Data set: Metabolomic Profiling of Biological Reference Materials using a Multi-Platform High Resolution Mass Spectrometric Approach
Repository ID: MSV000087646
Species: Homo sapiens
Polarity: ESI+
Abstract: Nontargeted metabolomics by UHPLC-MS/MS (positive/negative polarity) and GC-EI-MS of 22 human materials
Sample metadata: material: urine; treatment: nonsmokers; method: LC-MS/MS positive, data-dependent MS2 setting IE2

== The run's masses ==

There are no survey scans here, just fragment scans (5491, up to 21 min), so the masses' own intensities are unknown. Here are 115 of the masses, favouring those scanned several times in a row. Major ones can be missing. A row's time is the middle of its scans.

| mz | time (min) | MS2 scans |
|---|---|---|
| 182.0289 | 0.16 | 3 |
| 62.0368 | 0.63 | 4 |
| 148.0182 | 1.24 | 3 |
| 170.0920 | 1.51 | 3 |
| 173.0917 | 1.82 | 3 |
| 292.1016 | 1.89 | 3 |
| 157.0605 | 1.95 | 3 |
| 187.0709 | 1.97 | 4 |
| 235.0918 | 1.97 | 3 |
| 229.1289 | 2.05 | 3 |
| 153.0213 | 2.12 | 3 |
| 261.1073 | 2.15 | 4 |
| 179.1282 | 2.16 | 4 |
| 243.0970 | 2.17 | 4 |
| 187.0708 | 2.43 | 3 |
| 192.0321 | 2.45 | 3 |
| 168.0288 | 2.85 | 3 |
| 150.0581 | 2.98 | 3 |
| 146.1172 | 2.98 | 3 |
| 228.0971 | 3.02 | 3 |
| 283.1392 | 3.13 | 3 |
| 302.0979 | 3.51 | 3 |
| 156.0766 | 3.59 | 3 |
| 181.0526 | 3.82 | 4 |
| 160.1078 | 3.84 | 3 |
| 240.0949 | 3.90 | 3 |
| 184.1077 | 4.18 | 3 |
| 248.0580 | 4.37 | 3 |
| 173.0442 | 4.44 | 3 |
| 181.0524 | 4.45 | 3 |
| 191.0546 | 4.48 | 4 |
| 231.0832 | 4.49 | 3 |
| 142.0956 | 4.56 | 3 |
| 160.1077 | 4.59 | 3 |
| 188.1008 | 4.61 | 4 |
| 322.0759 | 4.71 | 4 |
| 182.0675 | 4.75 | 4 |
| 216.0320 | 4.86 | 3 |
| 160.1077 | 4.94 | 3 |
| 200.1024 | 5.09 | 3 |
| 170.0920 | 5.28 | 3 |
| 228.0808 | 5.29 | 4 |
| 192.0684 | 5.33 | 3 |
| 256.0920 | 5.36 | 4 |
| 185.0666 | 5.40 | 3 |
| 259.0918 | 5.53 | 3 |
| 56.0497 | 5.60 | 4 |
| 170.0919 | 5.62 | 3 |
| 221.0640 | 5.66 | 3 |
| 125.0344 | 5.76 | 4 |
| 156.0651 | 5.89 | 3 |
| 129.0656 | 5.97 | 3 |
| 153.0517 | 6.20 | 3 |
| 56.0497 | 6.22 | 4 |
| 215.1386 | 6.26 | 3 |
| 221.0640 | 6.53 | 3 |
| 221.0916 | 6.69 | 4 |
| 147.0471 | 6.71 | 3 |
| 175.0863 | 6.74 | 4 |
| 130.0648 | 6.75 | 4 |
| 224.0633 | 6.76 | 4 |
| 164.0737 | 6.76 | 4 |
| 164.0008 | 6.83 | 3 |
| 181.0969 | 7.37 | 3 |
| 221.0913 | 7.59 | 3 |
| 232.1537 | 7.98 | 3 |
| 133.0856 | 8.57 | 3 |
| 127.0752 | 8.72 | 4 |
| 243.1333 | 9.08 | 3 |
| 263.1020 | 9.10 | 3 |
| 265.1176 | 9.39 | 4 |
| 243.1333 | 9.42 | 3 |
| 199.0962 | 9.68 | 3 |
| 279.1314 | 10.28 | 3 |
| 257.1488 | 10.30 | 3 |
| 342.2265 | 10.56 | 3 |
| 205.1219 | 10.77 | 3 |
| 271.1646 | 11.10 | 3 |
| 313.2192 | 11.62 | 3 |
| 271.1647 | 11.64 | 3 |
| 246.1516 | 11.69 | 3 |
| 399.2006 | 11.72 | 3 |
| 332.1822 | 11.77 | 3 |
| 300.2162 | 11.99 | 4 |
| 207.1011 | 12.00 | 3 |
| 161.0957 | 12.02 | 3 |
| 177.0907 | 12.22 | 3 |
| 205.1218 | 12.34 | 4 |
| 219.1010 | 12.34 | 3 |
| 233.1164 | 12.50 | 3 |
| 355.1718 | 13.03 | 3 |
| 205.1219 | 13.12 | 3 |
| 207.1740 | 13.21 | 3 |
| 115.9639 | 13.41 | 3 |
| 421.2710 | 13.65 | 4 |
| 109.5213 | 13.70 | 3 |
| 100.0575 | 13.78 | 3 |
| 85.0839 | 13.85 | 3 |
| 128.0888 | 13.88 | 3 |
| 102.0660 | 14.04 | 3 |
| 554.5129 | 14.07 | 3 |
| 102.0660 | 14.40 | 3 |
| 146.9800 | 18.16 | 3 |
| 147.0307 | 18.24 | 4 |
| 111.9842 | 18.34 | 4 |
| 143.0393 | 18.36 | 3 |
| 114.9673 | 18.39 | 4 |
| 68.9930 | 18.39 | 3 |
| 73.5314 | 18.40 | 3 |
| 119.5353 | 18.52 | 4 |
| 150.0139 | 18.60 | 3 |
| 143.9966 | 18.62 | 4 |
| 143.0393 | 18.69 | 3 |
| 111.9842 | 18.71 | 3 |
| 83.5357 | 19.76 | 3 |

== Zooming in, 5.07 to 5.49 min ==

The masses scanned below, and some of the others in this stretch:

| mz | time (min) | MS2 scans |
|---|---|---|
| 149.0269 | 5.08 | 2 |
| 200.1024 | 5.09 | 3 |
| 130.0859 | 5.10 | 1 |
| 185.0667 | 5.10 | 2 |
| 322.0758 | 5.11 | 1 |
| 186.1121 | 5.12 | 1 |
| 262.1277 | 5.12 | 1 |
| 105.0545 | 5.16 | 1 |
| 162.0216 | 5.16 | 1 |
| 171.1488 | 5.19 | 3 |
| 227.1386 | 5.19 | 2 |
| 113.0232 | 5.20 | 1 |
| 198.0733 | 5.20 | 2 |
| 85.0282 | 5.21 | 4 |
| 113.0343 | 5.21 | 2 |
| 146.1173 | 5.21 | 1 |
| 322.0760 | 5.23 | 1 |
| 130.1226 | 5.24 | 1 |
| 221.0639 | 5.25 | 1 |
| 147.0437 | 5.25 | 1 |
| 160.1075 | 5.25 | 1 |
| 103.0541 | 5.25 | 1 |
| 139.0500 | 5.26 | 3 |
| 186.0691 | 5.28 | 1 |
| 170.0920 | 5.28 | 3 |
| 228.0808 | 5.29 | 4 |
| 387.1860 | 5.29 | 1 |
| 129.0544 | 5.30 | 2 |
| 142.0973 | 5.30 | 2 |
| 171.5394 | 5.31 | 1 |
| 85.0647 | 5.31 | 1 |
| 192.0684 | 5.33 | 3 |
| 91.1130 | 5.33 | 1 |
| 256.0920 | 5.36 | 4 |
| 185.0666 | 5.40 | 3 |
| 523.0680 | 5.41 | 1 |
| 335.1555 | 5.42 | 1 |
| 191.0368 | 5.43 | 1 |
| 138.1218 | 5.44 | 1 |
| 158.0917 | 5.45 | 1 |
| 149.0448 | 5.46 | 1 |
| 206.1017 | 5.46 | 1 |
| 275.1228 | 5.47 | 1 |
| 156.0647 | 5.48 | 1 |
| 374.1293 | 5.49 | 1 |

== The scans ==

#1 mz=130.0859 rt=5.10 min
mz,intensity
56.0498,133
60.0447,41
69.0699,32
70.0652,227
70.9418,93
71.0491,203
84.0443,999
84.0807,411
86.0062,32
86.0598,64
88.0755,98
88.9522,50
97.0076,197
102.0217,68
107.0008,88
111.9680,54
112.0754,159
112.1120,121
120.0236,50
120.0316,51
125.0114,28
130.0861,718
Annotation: Composition C6H12NO2+; not identified further. (p = 1.00). Class: Carboxylic acids and derivatives.
Peak assignments:
56.0498: C3H6N+ (C3H6O2 lost)
60.0447: C2H6NO+ (C4H6O lost)
70.0652: C4H8N+ (C2H4O2 lost)
71.0491: C4H7O+ (C2H5NO lost)
84.0443: C4H6NO+ (C2H6O lost)
84.0807: C5H10N+ (CH2O2 lost)
86.0598: C4H8NO+ (C2H4O lost)
88.0755: C4H10NO+ (C2H2O lost)
112.0754: C6H10NO+ (H2O lost)
130.0861: C6H12NO2+ (precursor)

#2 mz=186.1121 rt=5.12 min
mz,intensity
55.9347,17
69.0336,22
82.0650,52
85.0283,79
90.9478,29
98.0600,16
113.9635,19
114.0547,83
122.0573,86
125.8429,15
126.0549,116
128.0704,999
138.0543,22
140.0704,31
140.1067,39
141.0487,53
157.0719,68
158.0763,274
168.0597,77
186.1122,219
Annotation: Likely formula C9H15NO3 ([M+H]+, ion C9H16NO3+). (p = 0.94). Class: Carboxylic acids and derivatives.
Peak assignments:
82.0650: C5H8N+ (C4H8O3 lost)
85.0283: C4H5O2+ (C5H11NO lost)
114.0547: C5H8NO2+ (C4H8O lost)
126.0549: C6H8NO2+ (C3H8O lost)
128.0704: C6H10NO2+ (C3H6O lost)
186.1122: C9H16NO3+ (precursor)
Possible structures for C9H15NO3 [M+H]+ (probability):
9% CC(=O)CCN1CCCC1C(=O)O (in silico)
6% CC(=O)CC(C)NC1CCOC1=O (in silico)
85% not listed

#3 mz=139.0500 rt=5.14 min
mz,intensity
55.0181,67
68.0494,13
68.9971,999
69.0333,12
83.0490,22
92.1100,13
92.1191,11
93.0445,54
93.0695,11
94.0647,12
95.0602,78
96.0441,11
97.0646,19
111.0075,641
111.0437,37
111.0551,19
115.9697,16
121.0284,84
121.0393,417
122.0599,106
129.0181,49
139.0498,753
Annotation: Likely formula C6H6N2O2 ([M+H]+, ion C6H7N2O2+). (p = 0.98).
Peak assignments:
55.0181: C3H3O+ (C3H4N2O lost)
68.9971: C3HO2+ (C3H6N2 lost)
93.0445: C5H5N2+ (CH2O2 lost)
95.0602: C5H7N2+ (CO2 lost)
121.0393: C6H5N2O+ (H2O lost)
139.0498: C6H7N2O2+ (precursor)
Possible structures for C6H6N2O2 [M+H]+ (probability):
8% 2-aminonicotinic acid, Nc1ncccc1C(=O)O
8% Urocanic acid, O=C(O)C=Cc1cnc[nH]1
4% 2-methanimidoyl-1H-pyrrole-3-carboxylic acid, N=Cc1[nH]ccc1C(=O)O
4% 1H-diazepine-4-carboxylic acid, O=C(O)C1=CC=CNN=C1
4% 1H-1,4-diazepine-6-carboxylic acid, O=C(O)C1=CNC=CN=C1
72% not listed

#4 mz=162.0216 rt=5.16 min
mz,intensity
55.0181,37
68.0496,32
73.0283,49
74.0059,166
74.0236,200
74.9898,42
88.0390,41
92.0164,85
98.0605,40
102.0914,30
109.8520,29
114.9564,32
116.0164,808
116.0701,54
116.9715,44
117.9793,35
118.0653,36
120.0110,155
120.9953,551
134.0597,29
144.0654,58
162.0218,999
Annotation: Composition C5H8NO3S+; not identified further. (p = 1.00). Class: Carboxylic acids and derivatives.
Peak assignments:
55.0181: C3H3O+ (C2H5NO2S lost)
73.0283: C3H5O2+ (C2H3NOS lost)
74.0059: C2H4NS+ (C3H4O3 lost)
74.0236: C2H4NO2+ (C3H4OS lost)
74.9898: C2H3OS+ (C3H5NO2 lost)
88.0390: C3H6NO2+ (C2H2OS lost)
92.0164: C2H6NOS+ (C3H2O2 lost)
98.0605: C5H8NO+ (O2S lost)
116.0164: C4H6NOS+ (CH2O2 lost)
120.0110: C3H6NO2S+ (C2H2O lost)
120.9953: C3H5O3S+ (C2H3N lost)
162.0218: C5H8NO3S+ (precursor)

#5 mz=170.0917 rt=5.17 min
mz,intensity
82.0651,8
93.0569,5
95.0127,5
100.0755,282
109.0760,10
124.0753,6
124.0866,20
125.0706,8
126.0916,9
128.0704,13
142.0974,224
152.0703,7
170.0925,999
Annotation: Likely formula C7H11N3O2 ([M+H]+, ion C7H12N3O2+). (p = 0.98).
Peak assignments:
100.0755: C5H10NO+ (C2H2N2O lost)
124.0866: C6H10N3+ (CH2O2 lost)
128.0704: C6H10NO2+ (CH2N2 lost)
142.0974: C6H12N3O+ (CO lost)
170.0925: C7H12N3O2+ (precursor)

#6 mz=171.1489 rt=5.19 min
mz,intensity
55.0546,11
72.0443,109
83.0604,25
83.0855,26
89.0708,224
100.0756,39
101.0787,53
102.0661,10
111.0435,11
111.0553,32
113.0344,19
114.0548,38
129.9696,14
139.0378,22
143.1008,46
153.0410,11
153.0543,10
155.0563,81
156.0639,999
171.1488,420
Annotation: Composition C9H19N2O+; not identified further.

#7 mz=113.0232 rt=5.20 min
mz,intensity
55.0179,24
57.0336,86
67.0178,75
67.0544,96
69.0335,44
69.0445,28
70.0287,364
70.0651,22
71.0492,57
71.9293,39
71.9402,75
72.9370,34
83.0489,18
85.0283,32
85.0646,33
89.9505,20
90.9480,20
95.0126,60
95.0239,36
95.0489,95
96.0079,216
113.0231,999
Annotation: Composition C5H5O3+; not identified further. A better scan would help confirm this.

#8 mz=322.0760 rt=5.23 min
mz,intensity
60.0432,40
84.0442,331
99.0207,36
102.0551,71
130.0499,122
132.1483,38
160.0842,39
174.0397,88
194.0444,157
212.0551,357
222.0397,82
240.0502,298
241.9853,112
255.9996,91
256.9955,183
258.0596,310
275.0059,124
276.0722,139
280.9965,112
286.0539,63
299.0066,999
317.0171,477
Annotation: Tentative composition C11H16NO10+. Another ion of the same compound would help confirm this. Some main peaks are unassigned, so the spectrum may be mixed.

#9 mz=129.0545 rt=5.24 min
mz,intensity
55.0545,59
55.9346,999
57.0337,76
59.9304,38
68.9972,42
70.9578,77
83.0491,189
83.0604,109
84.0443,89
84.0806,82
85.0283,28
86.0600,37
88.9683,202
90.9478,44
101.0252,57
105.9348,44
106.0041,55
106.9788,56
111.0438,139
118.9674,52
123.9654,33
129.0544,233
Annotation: Tentative composition C6H9O3+.

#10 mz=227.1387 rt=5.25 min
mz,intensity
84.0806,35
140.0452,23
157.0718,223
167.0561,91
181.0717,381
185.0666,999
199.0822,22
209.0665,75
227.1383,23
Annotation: Tentative composition C11H19N2O3+. Some main peaks are unassigned, so the spectrum may be mixed.

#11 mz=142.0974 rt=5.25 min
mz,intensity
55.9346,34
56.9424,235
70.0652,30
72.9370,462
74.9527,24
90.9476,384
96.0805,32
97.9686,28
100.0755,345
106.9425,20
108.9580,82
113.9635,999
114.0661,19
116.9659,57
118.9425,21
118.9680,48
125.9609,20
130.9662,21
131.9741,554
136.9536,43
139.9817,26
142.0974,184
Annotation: Composition C6H12N3O+; not identified further. May be an in-source fragment. Some main peaks are unassigned, so the spectrum may be mixed.

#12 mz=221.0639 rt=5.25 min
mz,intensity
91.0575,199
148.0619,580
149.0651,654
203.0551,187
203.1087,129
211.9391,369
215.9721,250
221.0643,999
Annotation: Composition C7H10N4NaO3+; not identified further. Another ion of the same compound would help confirm this.

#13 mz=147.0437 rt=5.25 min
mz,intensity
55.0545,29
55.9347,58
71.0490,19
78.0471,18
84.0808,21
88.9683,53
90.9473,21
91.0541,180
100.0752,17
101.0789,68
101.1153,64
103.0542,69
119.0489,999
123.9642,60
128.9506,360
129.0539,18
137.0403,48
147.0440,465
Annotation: Composition C9H7O2+; not identified further. May be an in-source fragment. (p = 1.00).
Peak assignments:
91.0541: C7H7+ (C2O2 lost)
103.0542: C8H7+ (CO2 lost)
119.0489: C8H7O+ (CO lost)
147.0440: C9H7O2+ (precursor)

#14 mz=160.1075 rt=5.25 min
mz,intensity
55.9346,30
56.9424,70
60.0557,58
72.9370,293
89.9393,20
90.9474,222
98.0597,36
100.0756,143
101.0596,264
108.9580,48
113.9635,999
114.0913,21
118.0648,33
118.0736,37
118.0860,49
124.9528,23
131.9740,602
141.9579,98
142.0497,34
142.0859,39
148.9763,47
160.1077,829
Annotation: Likely formula C6H13N3O2 ([M+H]+, ion C6H14N3O2+). Some main peaks are unassigned, so the spectrum may be mixed.

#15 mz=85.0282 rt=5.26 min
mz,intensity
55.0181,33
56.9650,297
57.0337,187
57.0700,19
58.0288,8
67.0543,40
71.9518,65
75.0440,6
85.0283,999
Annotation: Likely formula C4H4O2 ([M+H]+, ion C4H5O2+).

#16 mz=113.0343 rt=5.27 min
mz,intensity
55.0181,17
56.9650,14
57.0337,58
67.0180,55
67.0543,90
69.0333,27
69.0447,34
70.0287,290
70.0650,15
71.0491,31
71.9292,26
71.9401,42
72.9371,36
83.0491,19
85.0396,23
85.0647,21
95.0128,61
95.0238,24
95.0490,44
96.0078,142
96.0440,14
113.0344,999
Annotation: Likely Uracil, O=c1cc[nH]c(=O)[nH]1 (C4H4N2O2, [M+H]+). (p = 0.77).
Peak assignments:
55.0181: C3H3O+ (CH2N2O lost)
57.0337: C3H5O+ (CN2O lost)
69.0447: C3H5N2+ (CO2 lost)
70.0287: C3H4NO+ (HNCO lost)
85.0396: C3H5N2O+ (CO lost)
95.0238: C4H3N2O+ (H2O lost)
96.0078: C4H2NO2+ (NH3 lost)
113.0344: C4H5N2O2+ (precursor)
Possible structures for C4H4N2O2 [M+H]+ (probability):
77% Uracil, O=c1cc[nH]c(=O)[nH]1
23% not listed

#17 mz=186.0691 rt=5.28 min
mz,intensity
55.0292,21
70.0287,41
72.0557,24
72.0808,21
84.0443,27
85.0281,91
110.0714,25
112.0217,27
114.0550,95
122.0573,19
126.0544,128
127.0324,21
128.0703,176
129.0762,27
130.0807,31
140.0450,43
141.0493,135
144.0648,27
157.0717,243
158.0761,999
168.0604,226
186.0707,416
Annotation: Composition C6H9N4O3+; not identified further. What was isolated is the M+1 isotope of that ion.

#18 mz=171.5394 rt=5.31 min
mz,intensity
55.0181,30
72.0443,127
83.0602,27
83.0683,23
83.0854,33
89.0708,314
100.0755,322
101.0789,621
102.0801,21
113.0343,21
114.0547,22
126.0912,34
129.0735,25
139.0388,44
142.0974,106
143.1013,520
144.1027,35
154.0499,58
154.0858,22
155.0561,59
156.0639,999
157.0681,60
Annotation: No confident formula. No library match.

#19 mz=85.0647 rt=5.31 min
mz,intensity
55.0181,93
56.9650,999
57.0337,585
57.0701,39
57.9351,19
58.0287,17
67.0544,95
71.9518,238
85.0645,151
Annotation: Likely formula C5H8O ([M+H]+, ion C5H9O+).

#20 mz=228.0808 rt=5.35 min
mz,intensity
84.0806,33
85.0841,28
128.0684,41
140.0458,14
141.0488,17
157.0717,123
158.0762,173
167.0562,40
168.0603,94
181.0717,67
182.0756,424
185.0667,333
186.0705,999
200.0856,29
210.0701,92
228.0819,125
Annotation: Composition C8H11N4O4+; not identified further. What was isolated is the M+1 isotope of that ion.

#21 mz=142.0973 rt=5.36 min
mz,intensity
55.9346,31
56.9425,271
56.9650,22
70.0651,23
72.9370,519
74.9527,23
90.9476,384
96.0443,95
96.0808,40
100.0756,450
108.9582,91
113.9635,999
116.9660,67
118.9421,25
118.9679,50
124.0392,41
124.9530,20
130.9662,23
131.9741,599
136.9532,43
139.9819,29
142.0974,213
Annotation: Elutes with scan 14, and together they fit one molecule, C6H13N3O2, as [M+H]+ there and [M+H-H2O]+ here. The ion is then C6H12N3O+.

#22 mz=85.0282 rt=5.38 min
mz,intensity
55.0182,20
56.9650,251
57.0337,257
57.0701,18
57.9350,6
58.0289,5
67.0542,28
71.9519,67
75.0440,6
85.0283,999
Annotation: Likely formula C4H4O2 ([M+H]+, ion C4H5O2+).

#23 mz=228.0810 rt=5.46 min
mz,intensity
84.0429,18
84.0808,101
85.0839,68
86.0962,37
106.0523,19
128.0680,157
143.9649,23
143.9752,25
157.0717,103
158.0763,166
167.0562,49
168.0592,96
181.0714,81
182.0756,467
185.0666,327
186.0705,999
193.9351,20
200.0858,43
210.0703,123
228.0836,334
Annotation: Composition C8H11N4O4+; not identified further. What was isolated is the M+1 isotope of that ion.

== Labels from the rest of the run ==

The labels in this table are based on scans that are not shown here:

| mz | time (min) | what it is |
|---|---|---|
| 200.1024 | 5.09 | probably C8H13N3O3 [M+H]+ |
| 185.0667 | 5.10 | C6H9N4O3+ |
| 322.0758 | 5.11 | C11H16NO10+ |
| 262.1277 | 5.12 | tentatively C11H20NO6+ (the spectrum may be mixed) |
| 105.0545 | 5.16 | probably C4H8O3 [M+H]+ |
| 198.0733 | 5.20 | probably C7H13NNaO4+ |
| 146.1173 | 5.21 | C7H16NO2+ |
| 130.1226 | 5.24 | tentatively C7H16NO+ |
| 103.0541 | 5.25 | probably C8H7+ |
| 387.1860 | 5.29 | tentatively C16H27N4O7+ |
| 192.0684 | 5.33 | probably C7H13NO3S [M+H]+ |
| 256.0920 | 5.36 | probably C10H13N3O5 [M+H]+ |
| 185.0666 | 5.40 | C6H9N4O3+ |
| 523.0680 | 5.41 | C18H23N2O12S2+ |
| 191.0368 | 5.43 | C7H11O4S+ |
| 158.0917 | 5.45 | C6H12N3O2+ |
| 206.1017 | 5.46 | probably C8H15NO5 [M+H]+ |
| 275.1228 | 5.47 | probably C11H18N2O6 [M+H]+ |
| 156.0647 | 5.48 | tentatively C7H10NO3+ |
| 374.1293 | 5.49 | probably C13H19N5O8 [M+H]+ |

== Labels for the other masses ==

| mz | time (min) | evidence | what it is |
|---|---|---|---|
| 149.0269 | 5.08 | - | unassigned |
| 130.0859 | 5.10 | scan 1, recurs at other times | C6H12NO2+ (perhaps background, or a peak's tail) |
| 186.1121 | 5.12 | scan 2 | probably C9H15NO3 [M+H]+ |
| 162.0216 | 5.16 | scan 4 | C5H8NO3S+ |
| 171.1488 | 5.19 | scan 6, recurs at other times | probably C9H19N2O+ (perhaps background, or a peak's tail) |
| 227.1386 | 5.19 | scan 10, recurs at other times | tentatively C11H19N2O3+ (the spectrum may be mixed) (perhaps background, or a peak's tail) |
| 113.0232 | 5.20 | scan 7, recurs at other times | probably C5H5O3+ (perhaps background, or a peak's tail) |
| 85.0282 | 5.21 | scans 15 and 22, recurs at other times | probably C4H4O2 [M+H]+ (perhaps background, or a peak's tail) |
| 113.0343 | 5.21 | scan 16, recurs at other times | likely Uracil, C4H4N2O2 [M+H]+ (perhaps background, or a peak's tail) |
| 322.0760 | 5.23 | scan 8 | tentatively C11H16NO10+ (the spectrum may be mixed) |
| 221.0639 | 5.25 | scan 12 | probably C7H10N4NaO3+ |
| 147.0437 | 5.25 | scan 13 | C9H7O2+ |
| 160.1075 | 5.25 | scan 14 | probably C6H13N3O2 [M+H]+ (the spectrum may be mixed) |
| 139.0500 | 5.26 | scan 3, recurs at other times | probably C6H6N2O2 [M+H]+ (perhaps background, or a peak's tail) |
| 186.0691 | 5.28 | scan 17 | perhaps an isotope peak of C6H9N4O3+ |
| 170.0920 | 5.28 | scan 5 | probably C7H11N3O2 [M+H]+ |
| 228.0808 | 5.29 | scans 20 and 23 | perhaps an isotope peak of C8H11N4O4+ |
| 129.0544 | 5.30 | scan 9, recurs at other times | tentatively C6H9O3+ (perhaps background, or a peak's tail) |
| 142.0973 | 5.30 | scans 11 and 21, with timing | probably [M+H-H2O]+ of the molecule that gives 160.1075 (C6H13N3O2) |
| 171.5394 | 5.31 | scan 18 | unassigned |
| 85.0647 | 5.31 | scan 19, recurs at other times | probably C5H8O [M+H]+ (perhaps background, or a peak's tail) |
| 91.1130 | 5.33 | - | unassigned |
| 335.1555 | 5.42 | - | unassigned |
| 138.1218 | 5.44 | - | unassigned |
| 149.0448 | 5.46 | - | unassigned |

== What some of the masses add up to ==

- At 5.25 min, 2 masses probably come from one molecule, C6H13N3O2: 160.1075 [M+H]+ and 142.0973 [M+H-H2O]+.